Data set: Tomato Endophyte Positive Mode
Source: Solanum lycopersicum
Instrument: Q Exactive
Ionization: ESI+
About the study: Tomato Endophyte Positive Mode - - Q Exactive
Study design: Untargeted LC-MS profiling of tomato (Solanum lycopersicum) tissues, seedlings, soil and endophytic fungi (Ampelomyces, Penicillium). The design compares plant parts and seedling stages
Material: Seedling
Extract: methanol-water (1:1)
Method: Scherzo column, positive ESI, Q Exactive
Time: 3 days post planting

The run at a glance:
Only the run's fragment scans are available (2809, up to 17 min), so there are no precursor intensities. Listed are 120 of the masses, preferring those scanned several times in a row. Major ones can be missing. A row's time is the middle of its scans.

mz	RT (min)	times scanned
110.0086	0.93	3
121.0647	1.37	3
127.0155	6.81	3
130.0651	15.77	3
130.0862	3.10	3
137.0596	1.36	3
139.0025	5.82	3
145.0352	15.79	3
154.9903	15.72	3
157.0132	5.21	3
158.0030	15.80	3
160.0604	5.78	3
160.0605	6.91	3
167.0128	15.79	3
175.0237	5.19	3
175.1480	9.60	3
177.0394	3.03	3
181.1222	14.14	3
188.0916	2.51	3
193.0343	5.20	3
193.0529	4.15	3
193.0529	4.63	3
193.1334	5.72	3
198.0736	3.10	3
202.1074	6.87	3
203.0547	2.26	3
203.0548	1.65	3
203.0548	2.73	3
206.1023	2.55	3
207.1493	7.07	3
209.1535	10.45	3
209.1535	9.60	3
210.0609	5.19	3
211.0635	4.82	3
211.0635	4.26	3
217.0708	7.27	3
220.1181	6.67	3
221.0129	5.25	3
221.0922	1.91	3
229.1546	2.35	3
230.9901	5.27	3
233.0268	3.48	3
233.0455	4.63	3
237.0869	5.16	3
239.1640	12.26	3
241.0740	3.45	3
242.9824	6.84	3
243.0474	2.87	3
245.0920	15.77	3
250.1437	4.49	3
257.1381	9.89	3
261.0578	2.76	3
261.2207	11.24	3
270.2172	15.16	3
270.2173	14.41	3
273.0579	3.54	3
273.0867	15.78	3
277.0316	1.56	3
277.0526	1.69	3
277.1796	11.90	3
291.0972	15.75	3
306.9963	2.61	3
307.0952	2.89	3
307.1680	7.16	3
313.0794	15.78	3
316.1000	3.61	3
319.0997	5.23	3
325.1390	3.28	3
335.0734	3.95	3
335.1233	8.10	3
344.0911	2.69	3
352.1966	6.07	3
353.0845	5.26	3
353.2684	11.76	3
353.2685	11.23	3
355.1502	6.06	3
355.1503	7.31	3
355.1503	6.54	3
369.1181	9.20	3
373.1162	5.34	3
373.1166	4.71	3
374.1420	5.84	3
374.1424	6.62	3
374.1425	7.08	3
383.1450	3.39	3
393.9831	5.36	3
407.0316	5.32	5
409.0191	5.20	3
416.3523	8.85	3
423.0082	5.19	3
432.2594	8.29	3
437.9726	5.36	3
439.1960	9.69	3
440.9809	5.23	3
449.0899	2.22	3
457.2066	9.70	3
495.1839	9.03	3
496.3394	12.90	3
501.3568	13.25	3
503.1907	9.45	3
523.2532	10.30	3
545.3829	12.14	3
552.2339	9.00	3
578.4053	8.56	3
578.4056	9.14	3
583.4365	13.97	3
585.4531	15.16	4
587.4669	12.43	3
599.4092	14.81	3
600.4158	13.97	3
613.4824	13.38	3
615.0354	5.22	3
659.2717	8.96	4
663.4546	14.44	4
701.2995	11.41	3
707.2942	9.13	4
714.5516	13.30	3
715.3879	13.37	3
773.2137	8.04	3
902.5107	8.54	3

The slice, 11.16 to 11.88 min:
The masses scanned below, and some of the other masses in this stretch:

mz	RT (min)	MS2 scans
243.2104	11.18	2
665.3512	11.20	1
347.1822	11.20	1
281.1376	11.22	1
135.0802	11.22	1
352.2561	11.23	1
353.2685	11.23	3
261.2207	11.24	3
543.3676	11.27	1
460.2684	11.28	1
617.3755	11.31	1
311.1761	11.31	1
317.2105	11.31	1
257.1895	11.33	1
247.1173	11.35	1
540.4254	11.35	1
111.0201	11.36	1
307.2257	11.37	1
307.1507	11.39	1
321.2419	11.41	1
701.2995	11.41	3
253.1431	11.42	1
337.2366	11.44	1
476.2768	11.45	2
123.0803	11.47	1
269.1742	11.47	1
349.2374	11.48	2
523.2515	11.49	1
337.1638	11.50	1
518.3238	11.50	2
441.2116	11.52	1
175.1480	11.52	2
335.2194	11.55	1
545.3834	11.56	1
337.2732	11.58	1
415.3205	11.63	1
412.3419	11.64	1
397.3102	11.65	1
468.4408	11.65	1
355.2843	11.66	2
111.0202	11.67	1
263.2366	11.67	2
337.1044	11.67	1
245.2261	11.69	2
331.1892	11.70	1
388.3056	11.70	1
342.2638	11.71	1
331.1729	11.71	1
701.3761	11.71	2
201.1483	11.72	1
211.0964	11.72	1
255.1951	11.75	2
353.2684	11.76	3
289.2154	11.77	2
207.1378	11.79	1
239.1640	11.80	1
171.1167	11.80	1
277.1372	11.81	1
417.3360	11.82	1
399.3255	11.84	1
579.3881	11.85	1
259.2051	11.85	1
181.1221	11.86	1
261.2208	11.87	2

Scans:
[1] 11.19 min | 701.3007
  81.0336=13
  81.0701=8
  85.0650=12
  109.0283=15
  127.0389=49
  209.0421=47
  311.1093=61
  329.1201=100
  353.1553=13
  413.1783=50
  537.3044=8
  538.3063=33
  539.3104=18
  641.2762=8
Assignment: C31H50NaO16+; most likely C31H50O16 as [M+Na]+. No structure assigned. Confidence 0.88.
Fragment ions:
  81.0336 C5H5O+
  81.0701 C6H9+
  85.0650 C5H9O+
  109.0283 C6H5O2+
  127.0389 C6H7O3+
  209.0421 C8H10NaO5+
  311.1093 C13H20NaO7+
  329.1201 C13H22NaO8+
  413.1783 C18H30NaO9+
  641.2762 C29H46NaO14+ (loss of C2H4O2)

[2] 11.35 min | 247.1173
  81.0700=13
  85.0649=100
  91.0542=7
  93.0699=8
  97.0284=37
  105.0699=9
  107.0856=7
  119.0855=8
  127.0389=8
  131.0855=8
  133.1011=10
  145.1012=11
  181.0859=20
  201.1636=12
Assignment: Tentative composition C11H19O6+. May be an in-source fragment. Confidence 0.55.
Fragment ions:
  81.0700 C6H9+ (loss of C5H10O6)
  85.0649 C5H9O+ (loss of C6H10O5)
  91.0542 C7H7+
  93.0699 C7H9+ (loss of C4H10O6)
  97.0284 C5H5O2+ (loss of C6H14O4)
  105.0699 C8H9+
  107.0856 C8H11+ (loss of C3H8O6)
  119.0855 C9H11+
  127.0389 C6H7O3+ (loss of C5H12O3)
  131.0855 C10H11+
  133.1011 C10H13+
  181.0859 C10H13O3+

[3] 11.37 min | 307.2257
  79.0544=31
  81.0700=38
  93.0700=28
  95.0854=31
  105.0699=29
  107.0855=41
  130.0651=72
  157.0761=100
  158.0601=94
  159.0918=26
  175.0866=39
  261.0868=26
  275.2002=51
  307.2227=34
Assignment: Ion formula C19H31O3+; adduct and structure open. Confidence 0.96.
Fragment ions:
  79.0544 C6H7+
  81.0700 C6H9+
  93.0700 C7H9+
  95.0854 C7H11+
  105.0699 C8H9+
  107.0855 C8H11+
  275.2002 C18H27O2+ (loss of CH4O)

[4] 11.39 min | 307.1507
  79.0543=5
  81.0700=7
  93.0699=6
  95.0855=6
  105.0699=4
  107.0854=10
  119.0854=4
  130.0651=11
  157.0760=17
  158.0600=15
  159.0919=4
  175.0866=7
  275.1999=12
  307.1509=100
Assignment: Tentative composition C15H24NaO5+. Another ion of the same compound would help confirm this. Confidence 0.81.
Fragment ions:
  79.0543 C6H7+
  81.0700 C6H9+
  93.0699 C7H9+
  95.0855 C7H11+
  105.0699 C8H9+
  107.0854 C8H11+
  119.0854 C9H11+ (loss of C6H13NaO5)
  307.1509 C15H24NaO5+ (precursor)

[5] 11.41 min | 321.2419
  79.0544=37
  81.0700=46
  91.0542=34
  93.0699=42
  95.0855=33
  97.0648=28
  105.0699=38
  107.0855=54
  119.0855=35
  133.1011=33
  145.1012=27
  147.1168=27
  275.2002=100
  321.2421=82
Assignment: A weak lead: FA 18:4;O ethyl ester, C20H32O3, [M+H]+. Confidence 0.69.
Fragment ions:
  79.0544 C6H7+
  81.0700 C6H9+
  91.0542 C7H7+
  93.0699 C7H9+
  95.0855 C7H11+
  97.0648 C6H9O+
  105.0699 C8H9+
  107.0855 C8H11+
  119.0855 C9H11+
  133.1011 C10H13+ (loss of C10H20O3)
  145.1012 C11H13+ (loss of C9H20O3)
  147.1168 C11H15+ (loss of C9H18O3)
  275.2002 C18H27O2+ (loss of C2H6O)
  321.2421 C20H33O3+ (precursor)

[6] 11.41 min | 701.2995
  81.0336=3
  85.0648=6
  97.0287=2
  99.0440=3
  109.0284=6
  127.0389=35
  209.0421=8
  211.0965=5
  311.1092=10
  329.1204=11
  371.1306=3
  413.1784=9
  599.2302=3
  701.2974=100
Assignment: C31H50NaO16+; most likely C31H50O16 as [M+Na]+. No structure assigned. Confidence 0.88.
Fragment ions:
  81.0336 C5H5O+
  85.0648 C5H9O+
  97.0287 C5H5O2+
  99.0440 C5H7O2+
  109.0284 C6H5O2+
  127.0389 C6H7O3+
  209.0421 C8H10NaO5+
  211.0965 C11H15O4+
  311.1092 C13H20NaO7+
  329.1204 C13H22NaO8+
  371.1306 C15H24NaO9+
  413.1784 C18H30NaO9+
  599.2302 C26H40NaO14+ (loss of C5H10O2)
  701.2974 C31H50NaO16+ (precursor)

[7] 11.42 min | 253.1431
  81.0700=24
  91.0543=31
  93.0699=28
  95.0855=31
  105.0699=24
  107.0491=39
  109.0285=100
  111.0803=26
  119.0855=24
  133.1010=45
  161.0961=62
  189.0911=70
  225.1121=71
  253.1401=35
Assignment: C14H21O4+; most likely C14H20O4 as [M+H]+. No structure assigned. Confidence 0.78.
Ranked candidates for C14H20O4 [M+H]+:
  0.08 ethyl 7-(3,5-dioxocyclopenten-1-yl)heptanoate, CCOC(=O)CCCCCCC1=CC(=O)CC1=O
  0.08 CCOC(=O)CCCCCCC1C(=O)C=CC1=O (in silico)
  0.84 other
Fragment ions:
  81.0700 C6H9+ (loss of C8H12O4)
  91.0543 C7H7+ (loss of C7H14O4)
  93.0699 C7H9+ (loss of C7H12O4)
  95.0855 C7H11+ (loss of C7H10O4)
  105.0699 C8H9+ (loss of C6H12O4)
  107.0491 C7H7O+ (loss of C7H14O3)
  109.0285 C6H5O2+ (loss of C8H16O2)
  111.0803 C7H11O+ (loss of C7H10O3)
  119.0855 C9H11+ (loss of C5H10O4)
  133.1010 C10H13+ (loss of C4H8O4)
  161.0961 C11H13O+ (loss of C3H8O3)
  189.0911 C12H13O2+
  225.1121 C12H17O4+ (loss of C2H4)

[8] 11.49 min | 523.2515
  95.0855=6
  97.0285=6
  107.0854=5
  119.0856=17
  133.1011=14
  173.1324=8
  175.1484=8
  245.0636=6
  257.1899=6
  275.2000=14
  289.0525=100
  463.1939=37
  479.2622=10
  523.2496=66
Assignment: Candidate ion formulas, none certain: C25H40NaO10+, score 0.31. Low-mass fragments fit 173.1324 C13H17+, 133.1011 C10H13+, 119.0856 C9H11+, 107.0854 C8H11+, 97.0285 C5H5O2+, 95.0855 C7H11+.

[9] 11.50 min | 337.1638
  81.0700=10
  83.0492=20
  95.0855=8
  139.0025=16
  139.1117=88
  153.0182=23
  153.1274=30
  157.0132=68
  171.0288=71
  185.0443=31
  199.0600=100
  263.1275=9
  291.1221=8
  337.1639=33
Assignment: Candidate ion formulas, none certain: C18H25O6+, score 0.86. The first would be C18H24O6 as [M+H]+. Under C18H25O6+: fragments: 291.1221 C16H19O5+, 263.1275 C15H19O4+, 199.0600 C9H11O5+, 185.0443 C8H9O5+, 171.0288 C7H7O5+, 157.0132 C6H5O5+, 153.1274 C10H17O+, 153.0182 C7H5O4+, 139.1117 C9H15O+, 95.0855 C7H11+, 83.0492 C5H7O+, 81.0700 C6H9+.

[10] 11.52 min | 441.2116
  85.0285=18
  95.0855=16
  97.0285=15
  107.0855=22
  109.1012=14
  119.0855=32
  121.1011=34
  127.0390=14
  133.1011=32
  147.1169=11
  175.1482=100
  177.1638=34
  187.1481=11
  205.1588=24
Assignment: Ion formula C22H33O9+; adduct and structure open. Confidence 0.97.
Fragment ions:
  85.0285 C4H5O2+
  95.0855 C7H11+
  97.0285 C5H5O2+
  107.0855 C8H11+
  109.1012 C8H13+
  119.0855 C9H11+
  121.1011 C9H13+
  127.0390 C6H7O3+
  133.1011 C10H13+
  147.1169 C11H15+
  175.1482 C13H19+
  177.1638 C13H21+
  187.1481 C14H19+
  205.1588 C14H21O+

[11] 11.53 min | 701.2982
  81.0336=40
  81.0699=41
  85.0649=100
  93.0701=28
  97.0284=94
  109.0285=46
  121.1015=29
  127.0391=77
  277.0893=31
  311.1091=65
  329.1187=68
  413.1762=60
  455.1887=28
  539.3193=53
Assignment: C31H50NaO16+; most likely C31H50O16 as [M+Na]+. No structure assigned. A better scan would help confirm this. Confidence 0.77.
Fragment ions:
  81.0336 C5H5O+
  81.0699 C6H9+
  85.0649 C5H9O+
  93.0701 C7H9+
  97.0284 C5H5O2+
  109.0285 C6H5O2+
  121.1015 C9H13+
  127.0391 C6H7O3+
  277.0893 C9H18NaO8+
  311.1091 C13H20NaO7+
  455.1887 C20H32NaO10+

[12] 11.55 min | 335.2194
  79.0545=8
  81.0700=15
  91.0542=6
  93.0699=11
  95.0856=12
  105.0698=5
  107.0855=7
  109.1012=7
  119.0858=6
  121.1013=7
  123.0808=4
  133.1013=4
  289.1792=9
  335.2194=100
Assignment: C18H32NaO4+; most likely C18H32O4 as [M+Na]+. No structure assigned. Confidence 0.88.
Fragment ions:
  79.0545 C6H7+
  81.0700 C6H9+
  91.0542 C7H7+
  93.0699 C7H9+
  95.0856 C7H11+
  105.0698 C8H9+
  107.0855 C8H11+
  109.1012 C8H13+
  119.0858 C9H11+
  121.1013 C9H13+
  123.0808 C8H11O+
  133.1013 C10H13+
  335.2194 C18H32NaO4+ (precursor)

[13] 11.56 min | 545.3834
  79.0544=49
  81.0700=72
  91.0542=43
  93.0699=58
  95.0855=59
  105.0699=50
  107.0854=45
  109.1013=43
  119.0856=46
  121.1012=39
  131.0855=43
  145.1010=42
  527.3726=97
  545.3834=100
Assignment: Ion formula C33H53O6+; adduct and structure open. Confidence 0.94.
Fragment ions:
  79.0544 C6H7+
  81.0700 C6H9+
  91.0542 C7H7+
  93.0699 C7H9+
  95.0855 C7H11+
  105.0699 C8H9+
  107.0854 C8H11+
  109.1013 C8H13+
  119.0856 C9H11+
  121.1012 C9H13+
  131.0855 C10H11+
  145.1010 C11H13+
  527.3726 C33H51O5+ (loss of H2O)
  545.3834 C33H53O6+ (precursor)

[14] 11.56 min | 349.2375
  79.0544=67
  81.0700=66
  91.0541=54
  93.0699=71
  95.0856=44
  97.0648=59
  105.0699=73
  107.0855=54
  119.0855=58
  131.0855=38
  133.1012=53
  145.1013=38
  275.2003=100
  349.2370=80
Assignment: A weak lead: MG 18:4;O, C21H34O5, [M+H-H2O]+. Confidence 0.58.
Fragment ions:
  79.0544 C6H7+
  81.0700 C6H9+
  91.0541 C7H7+
  93.0699 C7H9+
  95.0856 C7H11+
  97.0648 C6H9O+
  105.0699 C8H9+
  107.0855 C8H11+
  119.0855 C9H11+
  131.0855 C10H11+
  133.1012 C10H13+
  145.1013 C11H13+
  275.2003 C18H27O2+ (loss of C3H6O2)
  349.2370 C21H33O4+ (precursor)

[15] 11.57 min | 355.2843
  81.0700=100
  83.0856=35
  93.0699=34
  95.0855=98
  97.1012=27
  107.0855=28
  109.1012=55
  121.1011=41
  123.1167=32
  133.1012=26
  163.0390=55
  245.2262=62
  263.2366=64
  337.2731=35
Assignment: C21H39O4+; most likely C21H38O4 as [M+H]+. No structure assigned. Confidence 0.95.
Fragment ions:
  81.0700 C6H9+
  83.0856 C6H11+
  93.0699 C7H9+
  95.0855 C7H11+
  97.1012 C7H13+
  107.0855 C8H11+
  109.1012 C8H13+
  121.1011 C9H13+
  123.1167 C9H15+
  133.1012 C10H13+
  245.2262 C18H29+
  263.2366 C18H31O+ (loss of C3H8O3)
  337.2731 C21H37O3+ (loss of H2O)

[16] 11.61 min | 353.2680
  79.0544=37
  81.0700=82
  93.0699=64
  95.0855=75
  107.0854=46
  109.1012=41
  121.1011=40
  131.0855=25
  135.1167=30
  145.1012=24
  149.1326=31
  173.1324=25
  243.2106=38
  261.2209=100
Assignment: A weak lead: MG 18:3, C21H36O4, [M+H]+. Confidence 0.56.
Fragment ions:
  79.0544 C6H7+
  81.0700 C6H9+
  93.0699 C7H9+
  95.0855 C7H11+
  107.0854 C8H11+
  109.1012 C8H13+
  121.1011 C9H13+
  131.0855 C10H11+
  135.1167 C10H15+
  145.1012 C11H13+
  149.1326 C11H17+
  173.1324 C13H17+
  243.2106 C18H27+
  261.2209 C18H29O+ (loss of C3H8O3)

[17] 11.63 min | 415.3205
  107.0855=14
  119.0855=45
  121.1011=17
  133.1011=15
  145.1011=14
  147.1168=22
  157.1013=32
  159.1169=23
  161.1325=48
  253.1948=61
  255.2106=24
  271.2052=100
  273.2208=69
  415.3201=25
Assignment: [M+H]+ of C27H42O3. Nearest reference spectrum diosgenin, CC1CCC2(OC1)OC1CC3C4CC=C5CC(O)CCC5(C)C4CCC3(C)C1C2C; the fit is partial, so an isomer is as likely. (Lipids and lipid-like molecules > Prenol lipids).
Fragment ions:
  107.0855 C8H11+
  119.0855 C9H11+
  121.1011 C9H13+
  133.1011 C10H13+
  145.1011 C11H13+
  147.1168 C11H15+
  157.1013 C12H13+
  159.1169 C12H15+
  161.1325 C12H17+
  253.1948 C19H25+ (loss of C8H18O3)
  271.2052 C19H27O+ (loss of C8H16O2)
  415.3201 C27H43O3+ (precursor)

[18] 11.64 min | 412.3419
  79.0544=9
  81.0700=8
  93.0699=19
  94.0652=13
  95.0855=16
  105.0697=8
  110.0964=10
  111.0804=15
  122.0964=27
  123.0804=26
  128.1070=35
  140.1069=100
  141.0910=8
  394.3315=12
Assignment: Ion formula C24H46NO4+; adduct and structure open. Confidence 0.93.
Fragment ions:
  79.0544 C6H7+
  81.0700 C6H9+
  93.0699 C7H9+
  94.0652 C6H8N+
  95.0855 C7H11+
  105.0697 C8H9+
  110.0964 C7H12N+
  111.0804 C7H11O+
  122.0964 C8H12N+
  123.0804 C8H11O+
  128.1070 C7H14NO+
  140.1069 C8H14NO+
  141.0910 C8H13O2+
  394.3315 C24H44NO3+ (loss of H2O)

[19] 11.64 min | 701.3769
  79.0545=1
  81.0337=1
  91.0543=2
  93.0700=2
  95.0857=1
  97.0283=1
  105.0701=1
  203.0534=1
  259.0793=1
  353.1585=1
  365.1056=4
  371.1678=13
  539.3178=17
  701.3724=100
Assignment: Low-mass fragments fit 105.0701 C8H9+, 97.0283 C5H5O2+, 95.0857 C7H11+, 93.0700 C7H9+, 91.0543 C7H7+, 81.0337 C5H5O+, 79.0545 C6H7+.

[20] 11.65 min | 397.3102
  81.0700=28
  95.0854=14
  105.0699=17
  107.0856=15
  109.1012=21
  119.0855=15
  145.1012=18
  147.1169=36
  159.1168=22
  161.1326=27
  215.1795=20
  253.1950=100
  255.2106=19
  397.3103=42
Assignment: Comes out with scan 17, and together they fit one molecule, C27H42O3, as [M+H]+ there and [M+H-H2O]+ here. The ion is then C27H41O2+.
Fragment ions:
  81.0700 C6H9+
  95.0854 C7H11+
  105.0699 C8H9+
  107.0856 C8H11+
  109.1012 C8H13+
  119.0855 C9H11+
  145.1012 C11H13+
  147.1169 C11H15+
  159.1168 C12H15+
  161.1326 C12H17+
  215.1795 C16H23+ (loss of C11H18O2)
  253.1950 C19H25+ (loss of C8H16O2)
  255.2106 C19H27+ (loss of C8H14O2)
  397.3103 C27H41O2+ (precursor)

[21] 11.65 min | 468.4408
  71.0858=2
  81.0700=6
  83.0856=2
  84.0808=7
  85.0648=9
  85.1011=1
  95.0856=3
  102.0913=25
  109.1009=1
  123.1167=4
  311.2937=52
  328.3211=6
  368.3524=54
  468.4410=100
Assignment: Likely CCCCCCCCCCCCCCCCCC(=O)OCCN1C(C)(C)CC(O)CC1(C)C or a close isomer (C29H57NO3, [M+H]+). Confidence 0.71.
Fragment ions:
  81.0700 C6H9+
  84.0808 C5H10N+
  85.0648 C5H9O+
  95.0856 C7H11+
  102.0913 C5H12NO+
  123.1167 C9H15+
  311.2937 C20H39O2+ (loss of C9H19NO)
  328.3211 C20H42NO2+ (loss of C9H16O)
  368.3524 C23H46NO2+ (loss of C6H12O)
  468.4410 C29H58NO3+ (precursor)

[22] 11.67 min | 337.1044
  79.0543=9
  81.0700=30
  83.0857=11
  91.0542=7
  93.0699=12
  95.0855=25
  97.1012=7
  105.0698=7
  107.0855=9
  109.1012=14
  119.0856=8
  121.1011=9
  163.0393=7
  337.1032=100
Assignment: C18H18NaO5+; most likely C18H18O5 as [M+Na]+. No structure assigned. Confidence 0.78.
Fragment ions:
  79.0543 C6H7+
  81.0700 C6H9+
  83.0857 C6H11+
  91.0542 C7H7+
  93.0699 C7H9+
  95.0855 C7H11+
  97.1012 C7H13+
  105.0698 C8H9+
  107.0855 C8H11+
  109.1012 C8H13+
  119.0856 C9H11+
  121.1011 C9H13+
  163.0393 C9H7O3+ (loss of C9H11NaO2)
  337.1032 C18H18NaO5+ (precursor)

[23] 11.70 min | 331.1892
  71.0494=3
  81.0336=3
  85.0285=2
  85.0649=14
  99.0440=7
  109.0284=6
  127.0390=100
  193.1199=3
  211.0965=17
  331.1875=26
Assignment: Tentative composition C18H28NaO4+. A better scan would help confirm this. Confidence 0.54.
Fragment ions:
  85.0649 C5H9O+
  99.0440 C5H7O2+
  109.0284 C6H5O2+
  127.0390 C6H7O3+
  211.0965 C11H15O4+ (loss of C7H13Na)
  331.1875 C18H28NaO4+ (precursor)

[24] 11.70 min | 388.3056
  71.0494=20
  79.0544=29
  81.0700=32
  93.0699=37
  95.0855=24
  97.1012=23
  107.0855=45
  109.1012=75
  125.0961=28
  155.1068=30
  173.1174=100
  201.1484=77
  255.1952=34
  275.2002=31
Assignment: C21H42NO5+; most likely C21H38O5 as [M+NH4]+. No structure assigned. Confidence 0.81.
Fragment ions:
  71.0494 C4H7O+
  79.0544 C6H7+
  81.0700 C6H9+
  93.0699 C7H9+
  95.0855 C7H11+
  97.1012 C7H13+
  107.0855 C8H11+
  109.1012 C8H13+
  125.0961 C8H13O+
  155.1068 C9H15O2+
  173.1174 C9H17O3+
  201.1484 C11H21O3+ (loss of C10H21NO2)
  255.1952 C15H27O3+ (loss of C6H15NO2)
  275.2002 C18H27O2+

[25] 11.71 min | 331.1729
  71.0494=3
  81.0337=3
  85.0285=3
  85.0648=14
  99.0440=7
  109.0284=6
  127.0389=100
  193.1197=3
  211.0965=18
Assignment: Candidate ion formulas, none certain: C14H28NaO7+, score 0.40. Low-mass fragments fit 127.0389 C6H7O3+, 109.0284 C6H5O2+, 99.0440 C5H7O2+, 85.0648 C5H9O+.

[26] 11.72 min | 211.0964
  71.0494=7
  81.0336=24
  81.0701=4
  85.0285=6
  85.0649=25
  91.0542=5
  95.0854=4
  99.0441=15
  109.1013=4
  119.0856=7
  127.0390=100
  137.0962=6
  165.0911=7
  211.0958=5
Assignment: Ion formula C11H15O4+; adduct and structure open. Confidence 1.00.
Fragment ions:
  71.0494 C4H7O+ (loss of C7H8O3)
  81.0336 C5H5O+ (loss of C6H10O3)
  81.0701 C6H9+ (loss of C5H6O4)
  85.0285 C4H5O2+ (loss of C7H10O2)
  85.0649 C5H9O+ (loss of C6H6O3)
  91.0542 C7H7+ (loss of C4H8O4)
  99.0441 C5H7O2+ (loss of C6H8O2)
  119.0856 C9H11+ (loss of C2H4O4)
  127.0390 C6H7O3+ (loss of C5H8O)
  137.0962 C9H13O+ (loss of C2H2O3)
  165.0911 C10H13O2+ (loss of CH2O2)
  211.0958 C11H15O4+ (precursor)

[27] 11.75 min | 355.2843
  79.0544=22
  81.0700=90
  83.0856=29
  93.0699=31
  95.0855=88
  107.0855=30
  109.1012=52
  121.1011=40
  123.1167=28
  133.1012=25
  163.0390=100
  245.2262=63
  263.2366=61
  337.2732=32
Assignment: Ion formula C21H39O4+; adduct and structure open. Confidence 1.00.
Fragment ions:
  79.0544 C6H7+
  81.0700 C6H9+
  83.0856 C6H11+
  93.0699 C7H9+
  95.0855 C7H11+
  107.0855 C8H11+
  109.1012 C8H13+
  121.1011 C9H13+
  123.1167 C9H15+
  133.1012 C10H13+
  245.2262 C18H29+
  263.2366 C18H31O+ (loss of C3H8O3)
  337.2732 C21H37O3+ (loss of H2O)

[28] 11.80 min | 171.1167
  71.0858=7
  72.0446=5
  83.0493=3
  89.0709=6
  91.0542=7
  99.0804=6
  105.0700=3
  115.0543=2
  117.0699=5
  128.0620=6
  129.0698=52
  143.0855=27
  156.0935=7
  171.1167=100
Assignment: Ion formula C13H15+; adduct and structure open. Confidence 0.99.
Fragment ions:
  71.0858 C5H11+ (loss of C8H4)
  91.0542 C7H7+ (loss of C6H8)
  105.0700 C8H9+ (loss of C5H6)
  115.0543 C9H7+ (loss of C4H8)
  117.0699 C9H9+ (loss of C4H6)
  128.0620 C10H8+•
  129.0698 C10H9+ (loss of C3H6)
  143.0855 C11H11+ (loss of C2H4)
  156.0935 C12H12+•
  171.1167 C13H15+ (precursor)

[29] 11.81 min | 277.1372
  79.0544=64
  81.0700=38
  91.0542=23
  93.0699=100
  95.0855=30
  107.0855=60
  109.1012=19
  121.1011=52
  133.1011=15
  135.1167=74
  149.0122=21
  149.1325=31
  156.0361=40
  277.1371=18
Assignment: Candidate ion formulas, none certain: C15H21N2OS+, score 0.09. Low-mass fragments fit 149.1325 C11H17+, 135.1167 C10H15+, 133.1011 C10H13+, 121.1011 C9H13+, 109.1012 C8H13+, 107.0855 C8H11+, 95.0855 C7H11+, 93.0699 C7H9+, 91.0542 C7H7+, 81.0700 C6H9+, 79.0544 C6H7+.

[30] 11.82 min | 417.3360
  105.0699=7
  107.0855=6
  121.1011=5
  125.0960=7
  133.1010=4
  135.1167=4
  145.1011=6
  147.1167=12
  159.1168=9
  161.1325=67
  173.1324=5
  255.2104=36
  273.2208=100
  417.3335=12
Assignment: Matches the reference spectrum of Tigogenin. Formula C27H44O3, ion [M+H]+, structure CC1CCC2(OC1)OC1CC3C4CCC5CC(O)CCC5(C)C4CCC3(C)C1C2C.
Fragment ions:
  105.0699 C8H9+
  107.0855 C8H11+
  121.1011 C9H13+
  125.0960 C8H13O+
  133.1010 C10H13+
  135.1167 C10H15+
  145.1011 C11H13+
  147.1167 C11H15+
  159.1168 C12H15+
  161.1325 C12H17+
  173.1324 C13H17+
  255.2104 C19H27+ (loss of C8H18O3)
  273.2208 C19H29O+ (loss of C8H16O2)
  417.3335 C27H45O3+ (precursor)

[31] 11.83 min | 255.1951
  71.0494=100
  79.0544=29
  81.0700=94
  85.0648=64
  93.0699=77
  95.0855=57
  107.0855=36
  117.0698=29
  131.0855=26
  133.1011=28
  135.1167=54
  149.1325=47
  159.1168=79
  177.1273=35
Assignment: Ion formula C15H27O3+; adduct and structure open. Confidence 0.99.
Fragment ions:
  71.0494 C4H7O+ (loss of C11H20O2)
  79.0544 C6H7+ (loss of C9H20O3)
  81.0700 C6H9+ (loss of C9H18O3)
  85.0648 C5H9O+ (loss of C10H18O2)
  93.0699 C7H9+ (loss of C8H18O3)
  95.0855 C7H11+ (loss of C8H16O3)
  107.0855 C8H11+ (loss of C7H16O3)
  117.0698 C9H9+
  131.0855 C10H11+
  133.1011 C10H13+
  135.1167 C10H15+ (loss of C5H12O3)
  149.1325 C11H17+ (loss of C4H10O3)
  159.1168 C12H15+
  177.1273 C12H17O+

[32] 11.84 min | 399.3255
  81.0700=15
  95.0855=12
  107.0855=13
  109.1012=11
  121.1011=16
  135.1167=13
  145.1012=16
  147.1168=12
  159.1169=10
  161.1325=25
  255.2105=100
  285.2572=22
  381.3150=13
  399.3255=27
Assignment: Comes out with scan 30, and the two masses fit one molecule, C27H44O3, as [M+H]+ there and [M+H-H2O]+ here. So this ion is probably C27H43O2+.
Fragment ions:
  81.0700 C6H9+
  95.0855 C7H11+
  107.0855 C8H11+
  109.1012 C8H13+
  121.1011 C9H13+
  135.1167 C10H15+
  145.1012 C11H13+
  147.1168 C11H15+
  159.1169 C12H15+
  161.1325 C12H17+
  255.2105 C19H27+ (loss of C8H16O2)
  285.2572 C21H33+ (loss of C6H10O2)
  381.3150 C27H41O+ (loss of H2O)
  399.3255 C27H43O2+ (precursor)

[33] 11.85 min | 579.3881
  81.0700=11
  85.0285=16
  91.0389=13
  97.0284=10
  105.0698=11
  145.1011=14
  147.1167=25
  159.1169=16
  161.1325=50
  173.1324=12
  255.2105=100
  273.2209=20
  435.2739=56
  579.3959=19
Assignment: Formula C33H54O8, ion [M+H]+. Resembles Timosaponin a1 (CC1CCC2(OC1)OC1CC3C4CCC5CC(OC6OC(CO)C(O)C(O)C6O)CCC5(C)C4CCC3(C)C1C2C) but not peak for peak; possibly an isomer.
Fragment ions:
  81.0700 C6H9+
  85.0285 C4H5O2+
  91.0389 C3H7O3+
  97.0284 C5H5O2+
  105.0698 C8H9+
  145.1011 C11H13+
  147.1167 C11H15+
  159.1169 C12H15+
  161.1325 C12H17+
  173.1324 C13H17+
  255.2105 C19H27+
  273.2209 C19H29O+
  435.2739 C25H39O6+ (loss of C8H16O2)
  579.3959 C33H55O8+ (precursor)

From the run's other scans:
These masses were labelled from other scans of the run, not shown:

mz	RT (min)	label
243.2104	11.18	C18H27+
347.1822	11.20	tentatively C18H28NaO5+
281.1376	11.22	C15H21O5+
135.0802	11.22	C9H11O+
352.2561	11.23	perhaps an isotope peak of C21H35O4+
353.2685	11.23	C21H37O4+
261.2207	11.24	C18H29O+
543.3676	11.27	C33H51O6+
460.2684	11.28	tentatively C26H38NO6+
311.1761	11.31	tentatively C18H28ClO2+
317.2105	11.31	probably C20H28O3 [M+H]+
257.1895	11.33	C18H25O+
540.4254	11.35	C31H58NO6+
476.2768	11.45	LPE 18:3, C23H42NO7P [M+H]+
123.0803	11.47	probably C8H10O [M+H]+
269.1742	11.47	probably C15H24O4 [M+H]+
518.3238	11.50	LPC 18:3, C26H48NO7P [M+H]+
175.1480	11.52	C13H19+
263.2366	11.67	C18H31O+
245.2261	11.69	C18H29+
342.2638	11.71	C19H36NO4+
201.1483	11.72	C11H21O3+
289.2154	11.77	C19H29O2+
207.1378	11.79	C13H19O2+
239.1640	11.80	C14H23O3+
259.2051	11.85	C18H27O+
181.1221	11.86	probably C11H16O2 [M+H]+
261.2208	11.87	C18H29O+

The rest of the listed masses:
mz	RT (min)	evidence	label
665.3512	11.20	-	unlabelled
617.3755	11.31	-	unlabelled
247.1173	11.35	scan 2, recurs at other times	tentatively C11H19O6+ (perhaps background, or a peak's tail)
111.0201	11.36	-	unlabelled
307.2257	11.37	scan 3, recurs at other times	C19H31O3+ (perhaps background, or a peak's tail)
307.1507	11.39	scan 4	tentatively C15H24NaO5+
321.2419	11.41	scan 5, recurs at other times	tentatively FA 18:4;O ethyl ester, C20H32O3 [M+H]+ (perhaps background, or a peak's tail)
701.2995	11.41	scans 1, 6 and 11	probably C31H50O16 [M+Na]+
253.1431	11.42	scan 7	probably C14H20O4 [M+H]+
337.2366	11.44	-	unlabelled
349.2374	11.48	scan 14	tentatively MG 18:4;O, C21H34O5 [M+H-H2O]+
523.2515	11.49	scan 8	unlabelled
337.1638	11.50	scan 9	unlabelled
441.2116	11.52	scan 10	C22H33O9+
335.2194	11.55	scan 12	probably C18H32O4 [M+Na]+
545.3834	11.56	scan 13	C33H53O6+
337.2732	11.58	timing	probably [M+H-H2O]+ of the molecule that gives 355.2843 (C21H38O4)
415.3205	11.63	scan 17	tentatively diosgenin or an isomer, C27H42O3 [M+H]+
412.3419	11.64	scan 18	C24H46NO4+
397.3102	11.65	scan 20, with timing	probably [M+H-H2O]+ of the molecule that gives 415.3205 (tentatively diosgenin or an isomer)
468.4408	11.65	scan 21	likely CCCCCCCCCCCCCCCCCC(=O)OCCN1C(C)(C)CC(O)CC1(C)C or an isomer, C29H57NO3 [M+H]+, usually a lab contaminant
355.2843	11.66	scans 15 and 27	probably C21H38O4 [M+H]+
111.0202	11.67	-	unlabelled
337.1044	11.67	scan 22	probably C18H18O5 [M+Na]+
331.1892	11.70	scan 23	tentatively C18H28NaO4+
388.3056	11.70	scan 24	probably C21H38O5 [M+NH4]+
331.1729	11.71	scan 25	unlabelled
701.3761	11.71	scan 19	unlabelled
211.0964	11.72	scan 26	C11H15O4+
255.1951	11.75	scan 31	C15H27O3+
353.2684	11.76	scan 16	tentatively MG 18:3, C21H36O4 [M+H]+
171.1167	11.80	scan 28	C13H15+
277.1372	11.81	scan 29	unlabelled
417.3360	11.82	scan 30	putatively Tigogenin, C27H44O3 [M+H]+
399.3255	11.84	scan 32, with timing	probably [M+H-H2O]+ of the molecule that gives 417.3360 (putatively Tigogenin)
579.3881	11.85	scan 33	tentatively Timosaponin a1 or an isomer, C33H54O8 [M+H]+

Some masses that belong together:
- At 11.63 min, 2 masses probably come from one molecule, tentatively diosgenin or an isomer (C27H42O3): 415.3205 [M+H]+ and 397.3102 [M+H-H2O]+.
- At 11.66 min, 2 masses probably come from one molecule, C21H38O4: 355.2843 [M+H]+ and 337.2732 [M+H-H2O]+.
- At 11.82 min, 2 masses probably come from one molecule, putatively Tigogenin (C27H44O3): 417.3360 [M+H]+ and 399.3255 [M+H-H2O]+.